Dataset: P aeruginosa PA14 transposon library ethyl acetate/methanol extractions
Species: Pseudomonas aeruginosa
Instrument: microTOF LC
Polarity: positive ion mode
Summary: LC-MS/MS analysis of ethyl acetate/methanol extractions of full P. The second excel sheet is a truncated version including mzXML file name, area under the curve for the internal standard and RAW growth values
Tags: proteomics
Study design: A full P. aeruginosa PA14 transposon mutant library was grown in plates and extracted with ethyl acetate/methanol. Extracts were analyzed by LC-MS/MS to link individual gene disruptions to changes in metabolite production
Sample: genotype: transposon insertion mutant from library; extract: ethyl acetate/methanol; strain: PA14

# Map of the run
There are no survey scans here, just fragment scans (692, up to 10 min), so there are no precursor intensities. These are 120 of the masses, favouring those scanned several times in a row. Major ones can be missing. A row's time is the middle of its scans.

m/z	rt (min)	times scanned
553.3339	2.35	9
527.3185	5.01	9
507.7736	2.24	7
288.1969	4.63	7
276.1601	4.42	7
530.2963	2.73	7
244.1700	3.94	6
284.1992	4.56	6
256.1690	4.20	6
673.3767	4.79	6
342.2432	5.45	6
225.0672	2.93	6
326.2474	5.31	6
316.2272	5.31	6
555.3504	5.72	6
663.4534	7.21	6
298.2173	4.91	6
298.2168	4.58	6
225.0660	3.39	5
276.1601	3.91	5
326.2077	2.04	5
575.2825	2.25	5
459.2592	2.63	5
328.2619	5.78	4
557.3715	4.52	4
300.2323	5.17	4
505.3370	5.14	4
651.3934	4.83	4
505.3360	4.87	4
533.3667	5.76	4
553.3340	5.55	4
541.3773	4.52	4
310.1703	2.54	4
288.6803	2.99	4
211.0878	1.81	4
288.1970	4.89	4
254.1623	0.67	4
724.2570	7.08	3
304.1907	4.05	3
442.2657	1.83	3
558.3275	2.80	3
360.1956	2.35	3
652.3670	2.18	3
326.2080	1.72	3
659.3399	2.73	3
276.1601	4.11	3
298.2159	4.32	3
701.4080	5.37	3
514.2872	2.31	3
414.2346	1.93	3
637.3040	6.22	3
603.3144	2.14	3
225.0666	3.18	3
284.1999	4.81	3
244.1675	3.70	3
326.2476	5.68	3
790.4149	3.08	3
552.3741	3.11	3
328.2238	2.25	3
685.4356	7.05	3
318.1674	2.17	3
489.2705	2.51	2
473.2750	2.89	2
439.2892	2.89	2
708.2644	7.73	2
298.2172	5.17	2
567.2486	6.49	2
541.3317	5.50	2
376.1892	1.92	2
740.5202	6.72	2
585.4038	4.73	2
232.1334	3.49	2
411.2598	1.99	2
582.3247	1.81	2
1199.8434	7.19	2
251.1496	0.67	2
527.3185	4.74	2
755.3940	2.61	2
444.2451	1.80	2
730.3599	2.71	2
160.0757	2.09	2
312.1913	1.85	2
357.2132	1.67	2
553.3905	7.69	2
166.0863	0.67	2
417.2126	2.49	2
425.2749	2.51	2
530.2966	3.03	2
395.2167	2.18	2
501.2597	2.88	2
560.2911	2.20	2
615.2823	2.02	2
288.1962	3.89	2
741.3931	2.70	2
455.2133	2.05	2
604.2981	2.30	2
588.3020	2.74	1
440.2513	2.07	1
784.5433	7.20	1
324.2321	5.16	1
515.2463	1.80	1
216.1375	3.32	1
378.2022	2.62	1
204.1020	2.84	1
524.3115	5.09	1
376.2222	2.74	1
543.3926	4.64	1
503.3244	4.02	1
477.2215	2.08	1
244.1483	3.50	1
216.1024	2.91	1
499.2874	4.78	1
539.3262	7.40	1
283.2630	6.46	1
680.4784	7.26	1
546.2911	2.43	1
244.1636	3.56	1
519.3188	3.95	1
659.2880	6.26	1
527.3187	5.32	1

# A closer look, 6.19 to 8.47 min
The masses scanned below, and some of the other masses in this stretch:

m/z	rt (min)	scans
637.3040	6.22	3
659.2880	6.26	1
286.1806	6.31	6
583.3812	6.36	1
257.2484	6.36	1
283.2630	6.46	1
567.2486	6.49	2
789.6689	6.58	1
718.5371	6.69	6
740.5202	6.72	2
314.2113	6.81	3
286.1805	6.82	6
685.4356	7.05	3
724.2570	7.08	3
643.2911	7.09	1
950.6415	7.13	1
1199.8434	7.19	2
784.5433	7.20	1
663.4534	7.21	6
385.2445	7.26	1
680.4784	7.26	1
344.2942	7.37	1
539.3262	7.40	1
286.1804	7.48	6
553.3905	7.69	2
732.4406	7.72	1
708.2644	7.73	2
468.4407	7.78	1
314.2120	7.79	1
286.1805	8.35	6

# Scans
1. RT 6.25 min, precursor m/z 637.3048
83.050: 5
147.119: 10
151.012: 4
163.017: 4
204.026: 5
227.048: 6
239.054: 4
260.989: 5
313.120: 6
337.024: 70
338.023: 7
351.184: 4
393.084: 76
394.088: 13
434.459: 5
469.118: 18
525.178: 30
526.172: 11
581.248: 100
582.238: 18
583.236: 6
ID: Ion formula probably C33H51O8P2+. Estimated probability 0.58.
Annotated peaks:
  581.248: C29H43O8P2+
  525.178: C25H35O8P2+
  469.118: C21H27O8P2+
  393.084: C15H23O8P2+
  83.050: C5H7O+
Candidates for C33H50O8P2 [M+H]+, with the chance of each:
  CC(C)(C)c1ccc(OP2(=O)OCC3(CO2)COP(=O)(Oc2ccc(C(C)(C)C)cc2C(C)(C)C)OC3)c(C(C)(C)C)c1, p=0.47
  not listed, p=0.53

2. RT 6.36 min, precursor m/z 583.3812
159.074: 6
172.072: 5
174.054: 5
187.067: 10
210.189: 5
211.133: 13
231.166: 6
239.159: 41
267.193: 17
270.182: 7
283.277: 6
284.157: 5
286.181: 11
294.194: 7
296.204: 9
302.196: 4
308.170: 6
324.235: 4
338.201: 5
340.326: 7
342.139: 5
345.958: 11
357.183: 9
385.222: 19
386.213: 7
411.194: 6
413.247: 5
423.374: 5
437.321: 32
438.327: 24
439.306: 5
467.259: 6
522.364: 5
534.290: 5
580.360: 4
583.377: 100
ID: C30H56NaO9+; most likely C30H56O9 as [M+Na]+. No structure assigned. A better scan would help confirm this. Estimated probability 0.90.
Annotated peaks:
  583.377: C30H56NaO9+ (precursor)
  467.259: C23H40NaO8+
  437.321: C24H46NaO5+
  413.247: C20H38NaO7+
  411.194: C19H32NaO8+
  239.159: C12H24NaO3+
  211.133: C12H19O3+
Candidates for C30H56O9 [M+Na]+, with the chance of each:
  CCCCCCCCCC(CC(=O)O)OC(=O)CC(CCCCCCCCC)OC1OC(C)C(O)C(O)C1O, p=0.45
  not listed, p=0.55

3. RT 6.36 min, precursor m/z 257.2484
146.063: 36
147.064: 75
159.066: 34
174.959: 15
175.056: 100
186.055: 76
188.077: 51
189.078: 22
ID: Ion formula probably C16H33O2+. A better scan would help confirm this. Some main peaks are unassigned, so the spectrum may be mixed.

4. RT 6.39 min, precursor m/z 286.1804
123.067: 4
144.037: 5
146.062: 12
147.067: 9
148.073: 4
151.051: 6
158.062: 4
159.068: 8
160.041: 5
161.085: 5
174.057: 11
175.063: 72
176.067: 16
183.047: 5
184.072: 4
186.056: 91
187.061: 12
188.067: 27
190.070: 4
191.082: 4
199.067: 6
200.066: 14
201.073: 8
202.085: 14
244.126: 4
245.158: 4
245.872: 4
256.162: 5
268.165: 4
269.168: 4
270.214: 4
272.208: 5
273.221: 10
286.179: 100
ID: C18H24NO2+; most likely C18H23NO2 as [M+H]+. No structure assigned. Estimated probability 0.77.
Annotated peaks:
  286.179: C18H24NO2+ (precursor)
  202.085: C12H12NO2+
  186.056: C11H8NO2+
  174.057: C10H8NO2+
  160.041: C9H6NO2+
  146.062: C9H8NO+
Candidates for C18H23NO2 [M+H]+, with the chance of each:
  1-hydroxy-2-(non-1-en-1-yl)quinolin-4-one, CCCCCCCC=Cc1cc(=O)c2ccccc2n1O, p=0.32
  1-hydroxy-2-[(E)-non-2-enyl]quinolin-4-one, CCCCCCC=CCc1cc(=O)c2ccccc2n1O, p=0.04
  not listed, p=0.64

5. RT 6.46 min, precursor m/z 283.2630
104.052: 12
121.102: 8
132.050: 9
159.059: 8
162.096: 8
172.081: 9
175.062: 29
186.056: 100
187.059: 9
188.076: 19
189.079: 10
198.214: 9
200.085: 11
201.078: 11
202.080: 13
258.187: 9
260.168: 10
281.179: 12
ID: Ion formula probably C18H35O2+. A better scan would help confirm this. Some main peaks are unassigned, so the spectrum may be mixed.

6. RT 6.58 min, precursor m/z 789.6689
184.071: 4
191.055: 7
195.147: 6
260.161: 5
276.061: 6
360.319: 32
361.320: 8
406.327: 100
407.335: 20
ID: Ion formula probably C46H90N2NaO6+. A better scan would help confirm this. Estimated probability 0.74.
Annotated peaks:
  260.161: C14H23NNaO2+
  191.055: C7H11O6+

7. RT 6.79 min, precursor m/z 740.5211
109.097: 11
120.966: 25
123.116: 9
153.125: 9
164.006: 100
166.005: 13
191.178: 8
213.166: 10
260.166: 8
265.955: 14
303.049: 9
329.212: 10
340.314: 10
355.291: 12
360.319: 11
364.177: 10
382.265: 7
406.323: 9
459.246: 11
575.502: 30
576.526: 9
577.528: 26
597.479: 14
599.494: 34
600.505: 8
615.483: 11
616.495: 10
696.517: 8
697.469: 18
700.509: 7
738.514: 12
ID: C39H76NNaO8P+; most likely C39H76NO8P as [M+Na]+. No structure assigned. Estimated probability 0.77.
Annotated peaks:
  577.528: C34H74O4P+
  260.166: C16H22NO2+
  213.166: C16H21+
  153.125: C8H18NaO+

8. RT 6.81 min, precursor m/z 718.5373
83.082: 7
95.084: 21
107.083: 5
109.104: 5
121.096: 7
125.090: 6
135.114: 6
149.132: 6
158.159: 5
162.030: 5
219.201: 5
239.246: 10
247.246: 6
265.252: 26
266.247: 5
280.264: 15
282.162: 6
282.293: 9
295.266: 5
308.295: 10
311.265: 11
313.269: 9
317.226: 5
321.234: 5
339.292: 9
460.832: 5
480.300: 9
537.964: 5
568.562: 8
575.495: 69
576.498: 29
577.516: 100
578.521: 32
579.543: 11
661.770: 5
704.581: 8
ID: C39H77NO8P+; most likely C39H76NO8P as [M+H]+. No structure assigned. Estimated probability 0.81.
Annotated peaks:
  577.516: C37H69O4+
  308.295: C20H38NO+
  295.266: C19H35O2+
  280.264: C18H34NO+
  266.247: C17H32NO+
  265.252: C18H33O+
  162.030: C5H9NO3P+
  149.132: C11H17+

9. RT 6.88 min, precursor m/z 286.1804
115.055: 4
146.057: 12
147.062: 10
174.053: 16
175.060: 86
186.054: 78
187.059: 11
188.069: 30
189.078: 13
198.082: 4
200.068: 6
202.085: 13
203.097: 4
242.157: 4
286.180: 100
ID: Probably not a sample metabolite as such: calcium adduct ion, CaC15H29NNa+. Estimated probability 0.79.

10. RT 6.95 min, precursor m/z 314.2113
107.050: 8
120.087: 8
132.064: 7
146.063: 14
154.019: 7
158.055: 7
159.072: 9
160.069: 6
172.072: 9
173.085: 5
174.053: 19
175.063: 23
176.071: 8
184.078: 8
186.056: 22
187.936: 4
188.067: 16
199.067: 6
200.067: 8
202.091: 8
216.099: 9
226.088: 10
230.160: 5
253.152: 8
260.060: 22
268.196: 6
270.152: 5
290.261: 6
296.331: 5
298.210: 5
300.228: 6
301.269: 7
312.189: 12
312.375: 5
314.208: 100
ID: Ion formula probably C20H28NO2+.

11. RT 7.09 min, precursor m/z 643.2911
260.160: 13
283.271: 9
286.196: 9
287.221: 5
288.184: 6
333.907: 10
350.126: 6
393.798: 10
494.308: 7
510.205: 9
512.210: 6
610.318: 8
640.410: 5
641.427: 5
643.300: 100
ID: Ion formula probably C33H50NaO7P2+. Another ion of the same compound would help confirm this.

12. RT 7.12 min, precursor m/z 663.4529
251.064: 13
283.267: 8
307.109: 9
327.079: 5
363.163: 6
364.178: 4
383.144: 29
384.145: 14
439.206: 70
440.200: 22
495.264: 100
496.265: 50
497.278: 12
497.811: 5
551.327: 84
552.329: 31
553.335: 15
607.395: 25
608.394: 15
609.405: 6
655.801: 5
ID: Likely Tris(2,4-di-tert-butylphenyl)phosphate, CC(C)(C)c1ccc(OP(=O)(Oc2ccc(C(C)(C)C)cc2C(C)(C)C)Oc2ccc(C(C)(C)C)cc2C(C)(C)C)c(C(C)(C)C)c1 (C42H63O4P, [M+H]+). Estimated probability 0.83. Likely class: Organic phosphoric acids and derivatives.
Annotated peaks:
  609.405: C38H58O4P+
  607.395: C38H56O4P+
  551.327: C34H48O4P+
  497.278: C30H42O4P+
  495.264: C30H40O4P+
  439.206: C26H32O4P+
  383.144: C22H24O4P+
Candidates for C42H63O4P [M+H]+, with the chance of each:
  Tris(2,4-di-tert-butylphenyl)phosphate, CC(C)(C)c1ccc(OP(=O)(Oc2ccc(C(C)(C)C)cc2C(C)(C)C)Oc2ccc(C(C)(C)C)cc2C(C)(C)C)c(C(C)(C)C)c1, p=0.83
  not listed, p=0.17

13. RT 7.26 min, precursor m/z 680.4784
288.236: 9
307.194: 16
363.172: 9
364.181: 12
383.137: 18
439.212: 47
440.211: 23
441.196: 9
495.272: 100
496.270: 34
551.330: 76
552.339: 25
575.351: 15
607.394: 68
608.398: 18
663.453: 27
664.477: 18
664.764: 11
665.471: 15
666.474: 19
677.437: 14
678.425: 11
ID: Appears at about the same time as scan 12, and the two masses fit one molecule, C42H63O4P, as [M+H]+ there and [M+NH4]+ here. That would make the ion C42H67NO4P+.
Annotated peaks:
  663.453: C42H64O4P+
  607.394: C38H56O4P+
  551.330: C34H48O4P+
  383.137: C22H24O4P+

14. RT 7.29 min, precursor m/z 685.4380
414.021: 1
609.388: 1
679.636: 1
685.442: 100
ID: The ion is C42H63NaO4P+. Another ion of the same compound would help confirm this.

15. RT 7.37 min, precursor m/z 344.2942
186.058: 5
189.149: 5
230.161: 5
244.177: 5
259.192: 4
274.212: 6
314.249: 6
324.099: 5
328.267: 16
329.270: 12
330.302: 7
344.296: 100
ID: Ion formula probably C23H38NO+. A better scan would help confirm this.

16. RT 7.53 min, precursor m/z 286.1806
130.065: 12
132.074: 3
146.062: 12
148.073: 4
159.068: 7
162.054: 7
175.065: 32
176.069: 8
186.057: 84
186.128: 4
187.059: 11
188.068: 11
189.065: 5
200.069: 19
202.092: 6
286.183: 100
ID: Probably not a sample metabolite as such: calcium adduct ion, CaC15H29NNa+. Estimated probability 0.79.

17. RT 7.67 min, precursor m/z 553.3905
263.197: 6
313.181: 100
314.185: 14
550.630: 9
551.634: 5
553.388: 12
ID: [M+Na]+ of C30H58O5S; probably CCCCCCCCCCCCOC(=O)CCSCCC(=O)OCCCCCCC(O)CCCCC or a near isomer. Another ion of the same compound would help confirm this. Estimated probability 0.81.

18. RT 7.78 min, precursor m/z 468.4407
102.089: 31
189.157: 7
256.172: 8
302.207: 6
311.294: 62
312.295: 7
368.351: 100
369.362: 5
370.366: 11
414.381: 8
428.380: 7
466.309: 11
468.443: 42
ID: Tentatively CCCCCCCCCCCCCCCCCC(=O)OCCN1C(C)(C)CC(O)CC1(C)C or a related isomer (C29H57NO3, [M+H]+). Estimated probability 0.68.
Annotated peaks:
  468.443: C29H58NO3+ (precursor)
  370.366: C23H48NO2+
  368.351: C23H46NO2+
  311.294: C20H39O2+

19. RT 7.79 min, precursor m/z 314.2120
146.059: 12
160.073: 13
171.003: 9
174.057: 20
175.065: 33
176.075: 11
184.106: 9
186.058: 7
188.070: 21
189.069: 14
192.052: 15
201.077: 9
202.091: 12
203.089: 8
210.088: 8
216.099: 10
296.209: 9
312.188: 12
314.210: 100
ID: C20H28NO2+; most likely C20H27NO2 as [M+H]+. No structure assigned.

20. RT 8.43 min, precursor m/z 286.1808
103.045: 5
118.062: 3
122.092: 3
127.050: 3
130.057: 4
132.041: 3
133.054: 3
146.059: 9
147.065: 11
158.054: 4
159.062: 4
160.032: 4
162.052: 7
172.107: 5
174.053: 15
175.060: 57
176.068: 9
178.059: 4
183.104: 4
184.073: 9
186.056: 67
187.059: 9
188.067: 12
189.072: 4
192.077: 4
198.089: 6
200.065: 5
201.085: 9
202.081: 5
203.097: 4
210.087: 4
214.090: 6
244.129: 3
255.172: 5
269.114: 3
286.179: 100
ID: Ion formula probably C18H24NO2+. A better scan would help confirm this.

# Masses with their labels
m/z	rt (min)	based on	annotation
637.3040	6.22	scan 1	tentatively C33H51O8P2+
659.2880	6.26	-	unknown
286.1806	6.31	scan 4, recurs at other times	probably C18H23NO2 [M+H]+ (perhaps background, or a peak's tail)
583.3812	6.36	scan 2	probably C30H56O9 [M+Na]+
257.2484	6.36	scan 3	tentatively C16H33O2+ (the spectrum may be mixed)
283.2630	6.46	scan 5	tentatively C18H35O2+ (the spectrum may be mixed)
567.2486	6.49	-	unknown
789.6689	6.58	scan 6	tentatively C46H90N2NaO6+
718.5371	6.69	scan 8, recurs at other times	probably C39H76NO8P [M+H]+ (perhaps background, or a peak's tail)
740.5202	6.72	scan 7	probably C39H76NO8P [M+Na]+
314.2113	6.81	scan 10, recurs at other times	tentatively C20H28NO2+ (perhaps background, or a peak's tail)
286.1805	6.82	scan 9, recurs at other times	probably a calcium adduct ion (perhaps background, or a peak's tail)
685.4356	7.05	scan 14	probably C42H63NaO4P+
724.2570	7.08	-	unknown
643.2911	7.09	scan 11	tentatively C33H50NaO7P2+
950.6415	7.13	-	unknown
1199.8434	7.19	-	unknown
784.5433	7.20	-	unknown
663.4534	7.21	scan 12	likely Tris(2,4-di-tert-butylphenyl)phosphate, C42H63O4P [M+H]+, usually a lab contaminant
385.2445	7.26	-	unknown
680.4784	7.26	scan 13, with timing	probably [M+NH4]+ of the molecule that gives 663.4534 (likely Tris(2,4-di-tert-butylphenyl)phosphate), usually a lab contaminant
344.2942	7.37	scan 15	tentatively C23H38NO+
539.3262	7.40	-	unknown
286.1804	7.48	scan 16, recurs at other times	probably a calcium adduct ion (perhaps background, or a peak's tail)
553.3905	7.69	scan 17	likely CCCCCCCCCCCCOC(=O)CCSCCC(=O)OCCCCCCC(O)CCCCC or an isomer, C30H58O5S [M+Na]+, usually a lab contaminant
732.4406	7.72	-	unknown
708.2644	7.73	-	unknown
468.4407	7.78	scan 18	tentatively CCCCCCCCCCCCCCCCCC(=O)OCCN1C(C)(C)CC(O)CC1(C)C or an isomer, C29H57NO3 [M+H]+, usually a lab contaminant
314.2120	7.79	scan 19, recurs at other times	probably C20H27NO2 [M+H]+ (perhaps background, or a peak's tail)
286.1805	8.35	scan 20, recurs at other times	tentatively C18H24NO2+ (perhaps background, or a peak's tail)

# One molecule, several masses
- At 7.21 min, 2 masses probably come from one molecule, likely Tris(2,4-di-tert-butylphenyl)phosphate (C42H63O4P), usually a lab contaminant: 663.4534 [M+H]+ and 680.4784 [M+NH4]+.